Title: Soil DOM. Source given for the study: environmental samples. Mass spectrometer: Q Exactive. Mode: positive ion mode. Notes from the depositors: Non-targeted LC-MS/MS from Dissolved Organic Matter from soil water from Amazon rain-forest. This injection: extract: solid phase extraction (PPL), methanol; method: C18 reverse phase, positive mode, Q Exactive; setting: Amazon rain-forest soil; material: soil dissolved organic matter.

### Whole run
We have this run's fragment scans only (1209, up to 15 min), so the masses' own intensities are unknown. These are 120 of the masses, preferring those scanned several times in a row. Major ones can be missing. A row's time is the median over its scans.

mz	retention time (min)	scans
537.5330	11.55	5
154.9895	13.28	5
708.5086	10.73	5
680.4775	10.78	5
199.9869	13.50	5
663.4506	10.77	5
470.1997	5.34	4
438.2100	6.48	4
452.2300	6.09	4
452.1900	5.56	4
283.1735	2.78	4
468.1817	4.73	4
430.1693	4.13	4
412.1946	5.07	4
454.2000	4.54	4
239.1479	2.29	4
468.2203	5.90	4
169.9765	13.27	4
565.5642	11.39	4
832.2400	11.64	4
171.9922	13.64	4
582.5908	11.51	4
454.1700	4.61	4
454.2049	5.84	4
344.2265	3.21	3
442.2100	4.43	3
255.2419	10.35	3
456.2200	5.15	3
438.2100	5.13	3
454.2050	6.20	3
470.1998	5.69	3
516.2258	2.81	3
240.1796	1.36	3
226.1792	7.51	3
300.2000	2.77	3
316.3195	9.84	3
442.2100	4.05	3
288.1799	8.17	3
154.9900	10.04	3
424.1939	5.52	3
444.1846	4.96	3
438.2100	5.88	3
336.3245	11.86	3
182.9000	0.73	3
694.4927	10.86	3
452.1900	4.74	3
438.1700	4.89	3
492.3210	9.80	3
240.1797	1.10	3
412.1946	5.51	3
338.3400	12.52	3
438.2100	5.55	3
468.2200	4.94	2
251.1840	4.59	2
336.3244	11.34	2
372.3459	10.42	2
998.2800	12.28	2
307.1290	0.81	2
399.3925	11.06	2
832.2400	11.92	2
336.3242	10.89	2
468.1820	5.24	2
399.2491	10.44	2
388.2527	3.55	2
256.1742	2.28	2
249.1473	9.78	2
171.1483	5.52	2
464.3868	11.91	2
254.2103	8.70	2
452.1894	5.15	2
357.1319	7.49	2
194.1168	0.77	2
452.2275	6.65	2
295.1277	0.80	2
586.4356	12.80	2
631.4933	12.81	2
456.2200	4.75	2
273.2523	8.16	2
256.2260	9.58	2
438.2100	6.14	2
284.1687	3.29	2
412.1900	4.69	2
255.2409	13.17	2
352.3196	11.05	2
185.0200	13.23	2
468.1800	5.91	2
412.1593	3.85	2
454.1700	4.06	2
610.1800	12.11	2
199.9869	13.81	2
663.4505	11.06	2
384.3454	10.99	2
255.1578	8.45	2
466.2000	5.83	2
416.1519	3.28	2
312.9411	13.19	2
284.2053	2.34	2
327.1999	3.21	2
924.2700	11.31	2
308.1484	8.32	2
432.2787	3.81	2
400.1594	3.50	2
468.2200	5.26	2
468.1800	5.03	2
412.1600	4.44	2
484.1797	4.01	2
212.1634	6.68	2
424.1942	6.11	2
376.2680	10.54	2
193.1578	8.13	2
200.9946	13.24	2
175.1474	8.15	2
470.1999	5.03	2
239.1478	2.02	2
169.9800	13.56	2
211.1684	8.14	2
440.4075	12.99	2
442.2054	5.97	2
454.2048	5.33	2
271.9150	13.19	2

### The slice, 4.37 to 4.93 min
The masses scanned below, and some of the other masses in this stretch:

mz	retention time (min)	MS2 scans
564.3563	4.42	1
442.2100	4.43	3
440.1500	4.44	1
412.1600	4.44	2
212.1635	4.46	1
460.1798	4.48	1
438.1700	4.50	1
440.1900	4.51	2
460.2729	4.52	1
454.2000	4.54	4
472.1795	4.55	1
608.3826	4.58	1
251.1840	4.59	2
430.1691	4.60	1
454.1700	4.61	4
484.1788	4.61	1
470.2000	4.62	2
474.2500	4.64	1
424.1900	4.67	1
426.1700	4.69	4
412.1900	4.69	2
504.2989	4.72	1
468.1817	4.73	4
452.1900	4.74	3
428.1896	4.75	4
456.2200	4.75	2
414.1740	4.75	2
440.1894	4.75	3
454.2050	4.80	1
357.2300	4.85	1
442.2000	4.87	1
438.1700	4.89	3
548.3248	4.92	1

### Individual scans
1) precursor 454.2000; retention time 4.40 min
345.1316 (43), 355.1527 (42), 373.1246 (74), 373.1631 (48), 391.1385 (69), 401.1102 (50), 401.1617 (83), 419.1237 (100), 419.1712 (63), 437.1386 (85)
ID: No formula scored well. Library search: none.

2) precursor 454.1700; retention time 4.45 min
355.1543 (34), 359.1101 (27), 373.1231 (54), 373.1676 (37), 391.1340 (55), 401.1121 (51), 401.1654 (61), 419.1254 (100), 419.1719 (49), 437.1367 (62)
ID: Best ion formula, uncertain: C21H28NO10+.
Peak assignments: 401.1654 C18H27NO9+•; 359.1101 C19H19O7+

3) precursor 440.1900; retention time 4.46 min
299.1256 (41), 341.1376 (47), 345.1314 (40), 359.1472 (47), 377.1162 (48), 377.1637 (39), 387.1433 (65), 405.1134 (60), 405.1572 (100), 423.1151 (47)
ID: Ion C21H30NO9+, likely [M+NH4]+ of C21H26O9; structure open.
Peak assignments: 387.1433 C21H23O7+ (loss of 2 H2O + NH3); 359.1472 C20H23O6+; 345.1314 C19H21O6+; 341.1376 C20H21O5+; 299.1256 C18H19O4+

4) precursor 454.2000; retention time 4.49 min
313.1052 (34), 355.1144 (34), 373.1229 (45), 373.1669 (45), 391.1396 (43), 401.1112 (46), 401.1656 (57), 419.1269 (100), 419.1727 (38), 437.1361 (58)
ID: Likely metal adduct ion.

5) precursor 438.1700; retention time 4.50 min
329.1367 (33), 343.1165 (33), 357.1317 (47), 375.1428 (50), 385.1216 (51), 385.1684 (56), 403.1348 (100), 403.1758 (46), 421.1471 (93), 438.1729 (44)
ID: Best ion formula, uncertain: C19H29NNaO9+. Another ion of the same compound would help confirm this.
Peak assignments: 438.1729 precursor; 421.1471 C19H26NaO9+ (loss of NH3); 343.1165 C19H19O6+

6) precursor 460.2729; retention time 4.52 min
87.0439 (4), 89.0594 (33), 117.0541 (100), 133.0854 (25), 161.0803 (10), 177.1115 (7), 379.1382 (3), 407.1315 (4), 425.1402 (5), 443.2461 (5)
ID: [M+NH4]+ of C19H38O11, probably COC(=O)COCCOCCOCCOCCOCCOCCOCCOCCO.
Peak assignments: 443.2461 C19H39O11+ (loss of NH3); 177.1115 C8H17O4+ from *CCOCCOCCOCCO; 161.0803 C7H13O4+; 133.0854 C6H13O3+ from *CCOCCOCCO; 117.0541 C5H9O3+; 89.0594 C4H9O2+ from *CCOCCO; 87.0439 C4H7O2+
Possible structures for C19H38O11 [M+NH4]+ (probability): 0.72 COC(=O)COCCOCCOCCOCCOCCOCCOCCOCCO; 0.05 O=C(O)CCOCCOCCOCCOCCOCCOCCOCCOCCO; 0.23 something else

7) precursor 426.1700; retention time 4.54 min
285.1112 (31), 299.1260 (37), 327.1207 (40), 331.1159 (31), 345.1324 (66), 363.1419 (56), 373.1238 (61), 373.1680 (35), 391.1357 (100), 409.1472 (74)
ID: No formula scored well. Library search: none.

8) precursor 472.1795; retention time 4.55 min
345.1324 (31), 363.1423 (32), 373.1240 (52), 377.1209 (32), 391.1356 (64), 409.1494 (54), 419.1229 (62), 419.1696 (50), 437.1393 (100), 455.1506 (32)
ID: Ion C21H30NO11+, likely [M+NH4]+ of C21H26O11; structure open.
Peak assignments: 409.1494 C20H25O9+ (loss of CH5NO2); 391.1356 C20H23O8+; 377.1209 C19H21O8+; 363.1423 C19H23O7+; 345.1324 C19H21O6+

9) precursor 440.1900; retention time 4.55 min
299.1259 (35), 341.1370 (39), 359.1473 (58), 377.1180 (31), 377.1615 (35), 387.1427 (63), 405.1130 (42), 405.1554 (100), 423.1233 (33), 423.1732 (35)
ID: Ion C21H30NO9+, likely [M+NH4]+ of C21H26O9; structure open.
Peak assignments: 387.1427 C21H23O7+ (loss of 2 H2O + NH3); 359.1473 C20H23O6+; 341.1370 C20H21O5+; 299.1259 C18H19O4+

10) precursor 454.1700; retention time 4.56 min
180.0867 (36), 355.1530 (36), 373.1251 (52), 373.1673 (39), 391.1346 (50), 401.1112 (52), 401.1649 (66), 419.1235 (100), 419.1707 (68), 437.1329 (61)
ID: Best ion formula, uncertain: C21H28NO10+.
Peak assignments: 401.1649 C18H27NO9+•; 180.0867 C6H14NO5+

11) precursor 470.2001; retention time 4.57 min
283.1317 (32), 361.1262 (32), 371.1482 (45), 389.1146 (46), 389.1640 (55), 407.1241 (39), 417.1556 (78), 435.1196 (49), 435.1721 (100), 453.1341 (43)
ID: Ion C22H32NO10+, likely [M+NH4]+ of C22H28O10; structure open.
Peak assignments: 371.1482 C21H23O6+; 361.1262 C19H21O7+

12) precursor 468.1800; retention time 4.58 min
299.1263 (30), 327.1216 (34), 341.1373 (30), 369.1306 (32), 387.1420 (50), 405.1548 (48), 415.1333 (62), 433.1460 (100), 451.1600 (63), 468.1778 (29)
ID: Best ion formula, uncertain: C20H31NNaO10+. Another ion of the same compound would help confirm this.
Peak assignments: 468.1778 precursor; 327.1216 C19H19O5+; 299.1263 C18H19O4+

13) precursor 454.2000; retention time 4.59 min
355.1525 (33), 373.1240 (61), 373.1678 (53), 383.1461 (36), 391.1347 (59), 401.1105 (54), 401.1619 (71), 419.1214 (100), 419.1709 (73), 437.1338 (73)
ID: Likely metal adduct ion.

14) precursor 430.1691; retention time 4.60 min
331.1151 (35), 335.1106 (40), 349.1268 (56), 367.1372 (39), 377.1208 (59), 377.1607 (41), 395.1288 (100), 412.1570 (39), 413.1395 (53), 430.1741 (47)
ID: The ion is C19H28NO10+.
Peak assignments: 430.1741 precursor; 412.1570 C19H26NO9+ (loss of H2O); 377.1208 C19H21O8+ (loss of 2 H2O + NH3); 367.1372 C18H23O8+ (loss of CH5NO2); 349.1268 C18H21O7+; 335.1106 C17H19O7+; 331.1151 C18H19O6+

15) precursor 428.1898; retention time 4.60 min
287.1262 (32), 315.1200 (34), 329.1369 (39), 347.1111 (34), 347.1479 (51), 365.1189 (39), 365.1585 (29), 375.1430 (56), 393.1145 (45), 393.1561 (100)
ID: Ion C20H30NO9+, likely [M+NH4]+ of C20H26O9; structure open.
Peak assignments: 375.1430 C20H23O7+ (loss of 2 H2O + NH3); 365.1585 C19H25O7+ (loss of CH5NO2); 347.1479 C19H23O6+; 347.1111 C18H19O7+; 329.1369 C19H21O5+; 287.1262 C17H19O4+

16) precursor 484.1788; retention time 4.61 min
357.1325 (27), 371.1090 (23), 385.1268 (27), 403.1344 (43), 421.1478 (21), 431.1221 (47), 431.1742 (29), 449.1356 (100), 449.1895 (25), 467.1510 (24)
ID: Ion C22H30NO11+, likely [M+NH4]+ of C22H26O11; structure open.
Peak assignments: 467.1510 C22H27O11+ (loss of NH3); 421.1478 C21H25O9+ (loss of CH5NO2); 385.1268 C21H21O7+; 357.1325 C20H21O6+

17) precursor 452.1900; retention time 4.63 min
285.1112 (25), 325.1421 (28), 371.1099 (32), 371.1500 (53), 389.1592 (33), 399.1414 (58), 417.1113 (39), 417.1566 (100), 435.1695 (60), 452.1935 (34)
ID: Ion C22H30NO9+, likely [M+NH4]+ of C22H26O9; structure open.
Peak assignments: 452.1935 precursor; 399.1414 C22H23O7+ (loss of 2 H2O + NH3); 389.1592 C21H25O7+ (loss of CH5NO2); 371.1099 C20H19O7+; 325.1421 C20H21O4+; 285.1112 C17H17O4+

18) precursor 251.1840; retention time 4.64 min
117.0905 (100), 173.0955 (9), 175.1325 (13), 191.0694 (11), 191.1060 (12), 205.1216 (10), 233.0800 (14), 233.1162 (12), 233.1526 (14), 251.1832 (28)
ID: Ion C12H27O5+, likely [M+H]+ of C12H26O5; structure open. Likely class: Organooxygen compounds.
Peak assignments: 251.1832 precursor; 175.1325 C9H19O3+ (loss of C3H8O2); 117.0905 C6H13O2+

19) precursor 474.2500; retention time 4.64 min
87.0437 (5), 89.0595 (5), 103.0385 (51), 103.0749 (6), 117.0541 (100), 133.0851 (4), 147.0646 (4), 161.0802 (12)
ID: [M+NH4]+ of C19H36O12, probably COC(=O)COCCOCCOCCOCCOCCOCCOCCOCC(=O)O. Likely class: Carboxylic acids and derivatives.
Peak assignments: 161.0802 C7H13O4+ from *CCOCCOCC(=O)OC; 147.0646 C6H11O4+; 133.0851 C6H13O3+; 117.0541 C5H9O3+ from *CCOCC(=O)OC; 103.0749 C5H11O2+; 103.0385 C4H7O3+; 89.0595 C4H9O2+; 87.0437 C4H7O2+
Possible structures for C19H36O12 [M+NH4]+ (probability): 0.72 COC(=O)COCCOCCOCCOCCOCCOCCOCCOCC(=O)O; 0.28 something else

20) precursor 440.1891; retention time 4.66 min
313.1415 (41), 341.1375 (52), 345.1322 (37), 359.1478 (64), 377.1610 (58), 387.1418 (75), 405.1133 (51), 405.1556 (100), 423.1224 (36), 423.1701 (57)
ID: Ion C21H30NO9+, likely [M+NH4]+ of C21H26O9; structure open.
Peak assignments: 387.1418 C21H23O7+ (loss of 2 H2O + NH3); 359.1478 C20H23O6+; 345.1322 C19H21O6+; 341.1375 C20H21O5+; 313.1415 C19H21O4+

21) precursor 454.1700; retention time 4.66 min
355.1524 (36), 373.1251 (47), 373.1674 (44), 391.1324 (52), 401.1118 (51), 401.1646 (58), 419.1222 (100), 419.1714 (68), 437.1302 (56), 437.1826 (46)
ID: Best ion formula, uncertain: C21H28NO10+.

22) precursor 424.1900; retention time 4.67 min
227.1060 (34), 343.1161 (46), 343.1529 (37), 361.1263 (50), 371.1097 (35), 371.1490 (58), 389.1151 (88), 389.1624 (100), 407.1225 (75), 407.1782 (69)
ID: Likely metal adduct ion.

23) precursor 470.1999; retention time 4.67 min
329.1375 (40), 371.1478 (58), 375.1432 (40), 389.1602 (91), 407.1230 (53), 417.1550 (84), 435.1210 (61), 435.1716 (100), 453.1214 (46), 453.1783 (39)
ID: Ion C22H32NO10+, likely [M+NH4]+ of C22H28O10; structure open. A better scan would help confirm this.
Peak assignments: 375.1432 C20H23O7+; 371.1478 C21H23O6+; 329.1375 C19H21O5+

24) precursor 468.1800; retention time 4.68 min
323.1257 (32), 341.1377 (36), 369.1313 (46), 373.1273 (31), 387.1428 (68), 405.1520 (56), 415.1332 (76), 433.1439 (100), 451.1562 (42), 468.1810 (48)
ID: Losses from the precursor: H2O + NH3 to 433.1439. No formula scored well. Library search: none.

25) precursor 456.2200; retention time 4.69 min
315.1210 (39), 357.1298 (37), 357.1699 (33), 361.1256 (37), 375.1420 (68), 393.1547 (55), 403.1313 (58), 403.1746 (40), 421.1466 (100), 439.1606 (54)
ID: Ion C22H34NO9+, likely [M+NH4]+ of C22H30O9; structure open.

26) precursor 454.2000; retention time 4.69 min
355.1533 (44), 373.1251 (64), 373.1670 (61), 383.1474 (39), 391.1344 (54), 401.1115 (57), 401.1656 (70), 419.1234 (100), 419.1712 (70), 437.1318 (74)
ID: Likely metal adduct ion.

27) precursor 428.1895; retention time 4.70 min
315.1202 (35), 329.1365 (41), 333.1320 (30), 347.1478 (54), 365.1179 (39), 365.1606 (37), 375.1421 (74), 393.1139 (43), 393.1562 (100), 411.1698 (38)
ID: Ion C20H30NO9+, likely [M+NH4]+ of C20H26O9; structure open.
Peak assignments: 375.1421 C20H23O7+ (loss of 2 H2O + NH3); 347.1478 C19H23O6+; 333.1320 C18H21O6+; 329.1365 C19H21O5+; 315.1202 C18H19O5+

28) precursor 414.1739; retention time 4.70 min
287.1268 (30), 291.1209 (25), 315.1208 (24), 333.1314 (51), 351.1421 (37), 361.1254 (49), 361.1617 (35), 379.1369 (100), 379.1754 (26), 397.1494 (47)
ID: Ion C19H28NO9+, likely [M+NH4]+ of C19H24O9; structure open.
Peak assignments: 397.1494 C19H25O9+ (loss of NH3); 379.1369 C19H23O8+ (loss of H2O + NH3); 361.1254 C19H21O7+ (loss of 2 H2O + NH3); 351.1421 C18H23O7+ (loss of CH5NO2); 333.1314 C18H21O6+; 315.1208 C18H19O5+; 291.1209 C16H19O5+; 287.1268 C17H19O4+

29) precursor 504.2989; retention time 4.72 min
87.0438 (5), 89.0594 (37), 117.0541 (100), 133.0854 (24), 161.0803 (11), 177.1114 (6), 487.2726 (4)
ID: [M+NH4]+ of C21H42O12, probably COC(=O)COCCOCCOCCOCCOCCOCCOCCOCCOCCO.
Peak assignments: 177.1114 C8H17O4+ from *CCOCCOCCOCCO; 161.0803 C7H13O4+; 133.0854 C6H13O3+ from *CCOCCOCCO; 117.0541 C5H9O3+; 89.0594 C4H9O2+ from *CCOCCO; 87.0438 C4H7O2+
Possible structures for C21H42O12 [M+NH4]+ (probability): 0.79 COC(=O)COCCOCCOCCOCCOCCOCCOCCOCCOCCO; 0.21 something else

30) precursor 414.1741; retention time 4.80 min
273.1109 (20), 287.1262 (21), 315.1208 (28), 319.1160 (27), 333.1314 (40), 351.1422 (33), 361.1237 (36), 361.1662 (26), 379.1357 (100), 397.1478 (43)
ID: Ion C19H28NO9+, likely [M+NH4]+ of C19H24O9; structure open.
Peak assignments: 397.1478 C19H25O9+ (loss of NH3); 379.1357 C19H23O8+ (loss of H2O + NH3); 351.1422 C18H23O7+ (loss of CH5NO2); 333.1314 C18H21O6+; 319.1160 C17H19O6+; 315.1208 C18H19O5+; 287.1262 C17H19O4+; 273.1109 C16H17O4+

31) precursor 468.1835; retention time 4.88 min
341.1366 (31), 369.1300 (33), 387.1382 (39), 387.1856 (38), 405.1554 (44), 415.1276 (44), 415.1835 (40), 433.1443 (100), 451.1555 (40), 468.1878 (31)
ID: Likely metal adduct ion.

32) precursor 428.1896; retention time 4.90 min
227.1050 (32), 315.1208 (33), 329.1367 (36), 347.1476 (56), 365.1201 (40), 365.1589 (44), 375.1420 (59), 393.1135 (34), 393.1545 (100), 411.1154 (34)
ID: Ion C20H30NO9+, likely [M+NH4]+ of C20H26O9; structure open.
Peak assignments: 393.1545 C20H25O8+ (loss of H2O + NH3); 375.1420 C20H23O7+ (loss of 2 H2O + NH3); 365.1589 C19H25O7+ (loss of CH5NO2); 365.1201 C18H21O8+; 347.1476 C19H23O6+; 329.1367 C19H21O5+; 315.1208 C18H19O5+; 227.1050 C15H15O2+

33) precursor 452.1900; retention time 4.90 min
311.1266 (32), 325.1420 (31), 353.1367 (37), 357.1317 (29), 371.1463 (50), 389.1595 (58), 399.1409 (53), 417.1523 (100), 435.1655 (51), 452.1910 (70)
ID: Ion C22H30NO9+, likely [M+NH4]+ of C22H26O9; structure open.
Peak assignments: 452.1910 precursor; 417.1523 C22H25O8+ (loss of H2O + NH3); 399.1409 C22H23O7+ (loss of 2 H2O + NH3); 389.1595 C21H25O7+ (loss of CH5NO2); 371.1463 C21H23O6+; 357.1317 C20H21O6+; 353.1367 C21H21O5+; 325.1420 C20H21O4+; 311.1266 C19H19O4+

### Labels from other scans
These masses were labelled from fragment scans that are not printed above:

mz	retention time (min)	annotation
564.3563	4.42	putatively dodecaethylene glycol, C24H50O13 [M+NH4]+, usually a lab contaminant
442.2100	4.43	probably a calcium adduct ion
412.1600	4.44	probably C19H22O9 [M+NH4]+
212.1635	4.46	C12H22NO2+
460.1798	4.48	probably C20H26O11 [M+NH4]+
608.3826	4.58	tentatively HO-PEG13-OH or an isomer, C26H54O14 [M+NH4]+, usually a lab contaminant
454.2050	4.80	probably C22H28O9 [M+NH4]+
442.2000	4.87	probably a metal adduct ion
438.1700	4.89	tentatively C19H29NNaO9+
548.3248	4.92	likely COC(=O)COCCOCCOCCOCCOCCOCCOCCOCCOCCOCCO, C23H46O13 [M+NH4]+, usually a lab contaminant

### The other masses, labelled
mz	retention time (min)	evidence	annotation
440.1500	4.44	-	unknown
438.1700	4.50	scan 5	tentatively C19H29NNaO9+
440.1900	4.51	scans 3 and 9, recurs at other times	probably C21H26O9 [M+NH4]+ (perhaps background, or a peak's tail)
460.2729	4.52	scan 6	likely COC(=O)COCCOCCOCCOCCOCCOCCOCCOCCO, C19H38O11 [M+NH4]+, usually a lab contaminant
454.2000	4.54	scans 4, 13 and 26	probably a metal adduct ion
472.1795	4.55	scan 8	probably C21H26O11 [M+NH4]+
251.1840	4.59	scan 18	probably C12H26O5 [M+H]+
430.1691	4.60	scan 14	C19H28NO10+
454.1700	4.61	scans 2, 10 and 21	tentatively C21H28NO10+
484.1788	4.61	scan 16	probably C22H26O11 [M+NH4]+
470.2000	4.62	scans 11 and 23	probably C22H28O10 [M+NH4]+
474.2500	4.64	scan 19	likely COC(=O)COCCOCCOCCOCCOCCOCCOCCOCC(=O)O, C19H36O12 [M+NH4]+, usually a lab contaminant
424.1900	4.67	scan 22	probably a metal adduct ion
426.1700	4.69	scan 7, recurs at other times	unknown (perhaps background, or a peak's tail)
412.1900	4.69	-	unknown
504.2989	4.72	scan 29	likely COC(=O)COCCOCCOCCOCCOCCOCCOCCOCCOCCO, C21H42O12 [M+NH4]+, usually a lab contaminant
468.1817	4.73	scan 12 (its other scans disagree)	tentatively C20H31NNaO10+
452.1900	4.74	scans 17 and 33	probably C22H26O9 [M+NH4]+
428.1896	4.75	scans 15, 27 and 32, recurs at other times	probably C20H26O9 [M+NH4]+ (perhaps background, or a peak's tail)
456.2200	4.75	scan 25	probably C22H30O9 [M+NH4]+
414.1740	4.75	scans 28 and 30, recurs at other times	probably C19H24O9 [M+NH4]+ (perhaps background, or a peak's tail)
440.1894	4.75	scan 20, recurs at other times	probably C21H26O9 [M+NH4]+ (perhaps background, or a peak's tail)
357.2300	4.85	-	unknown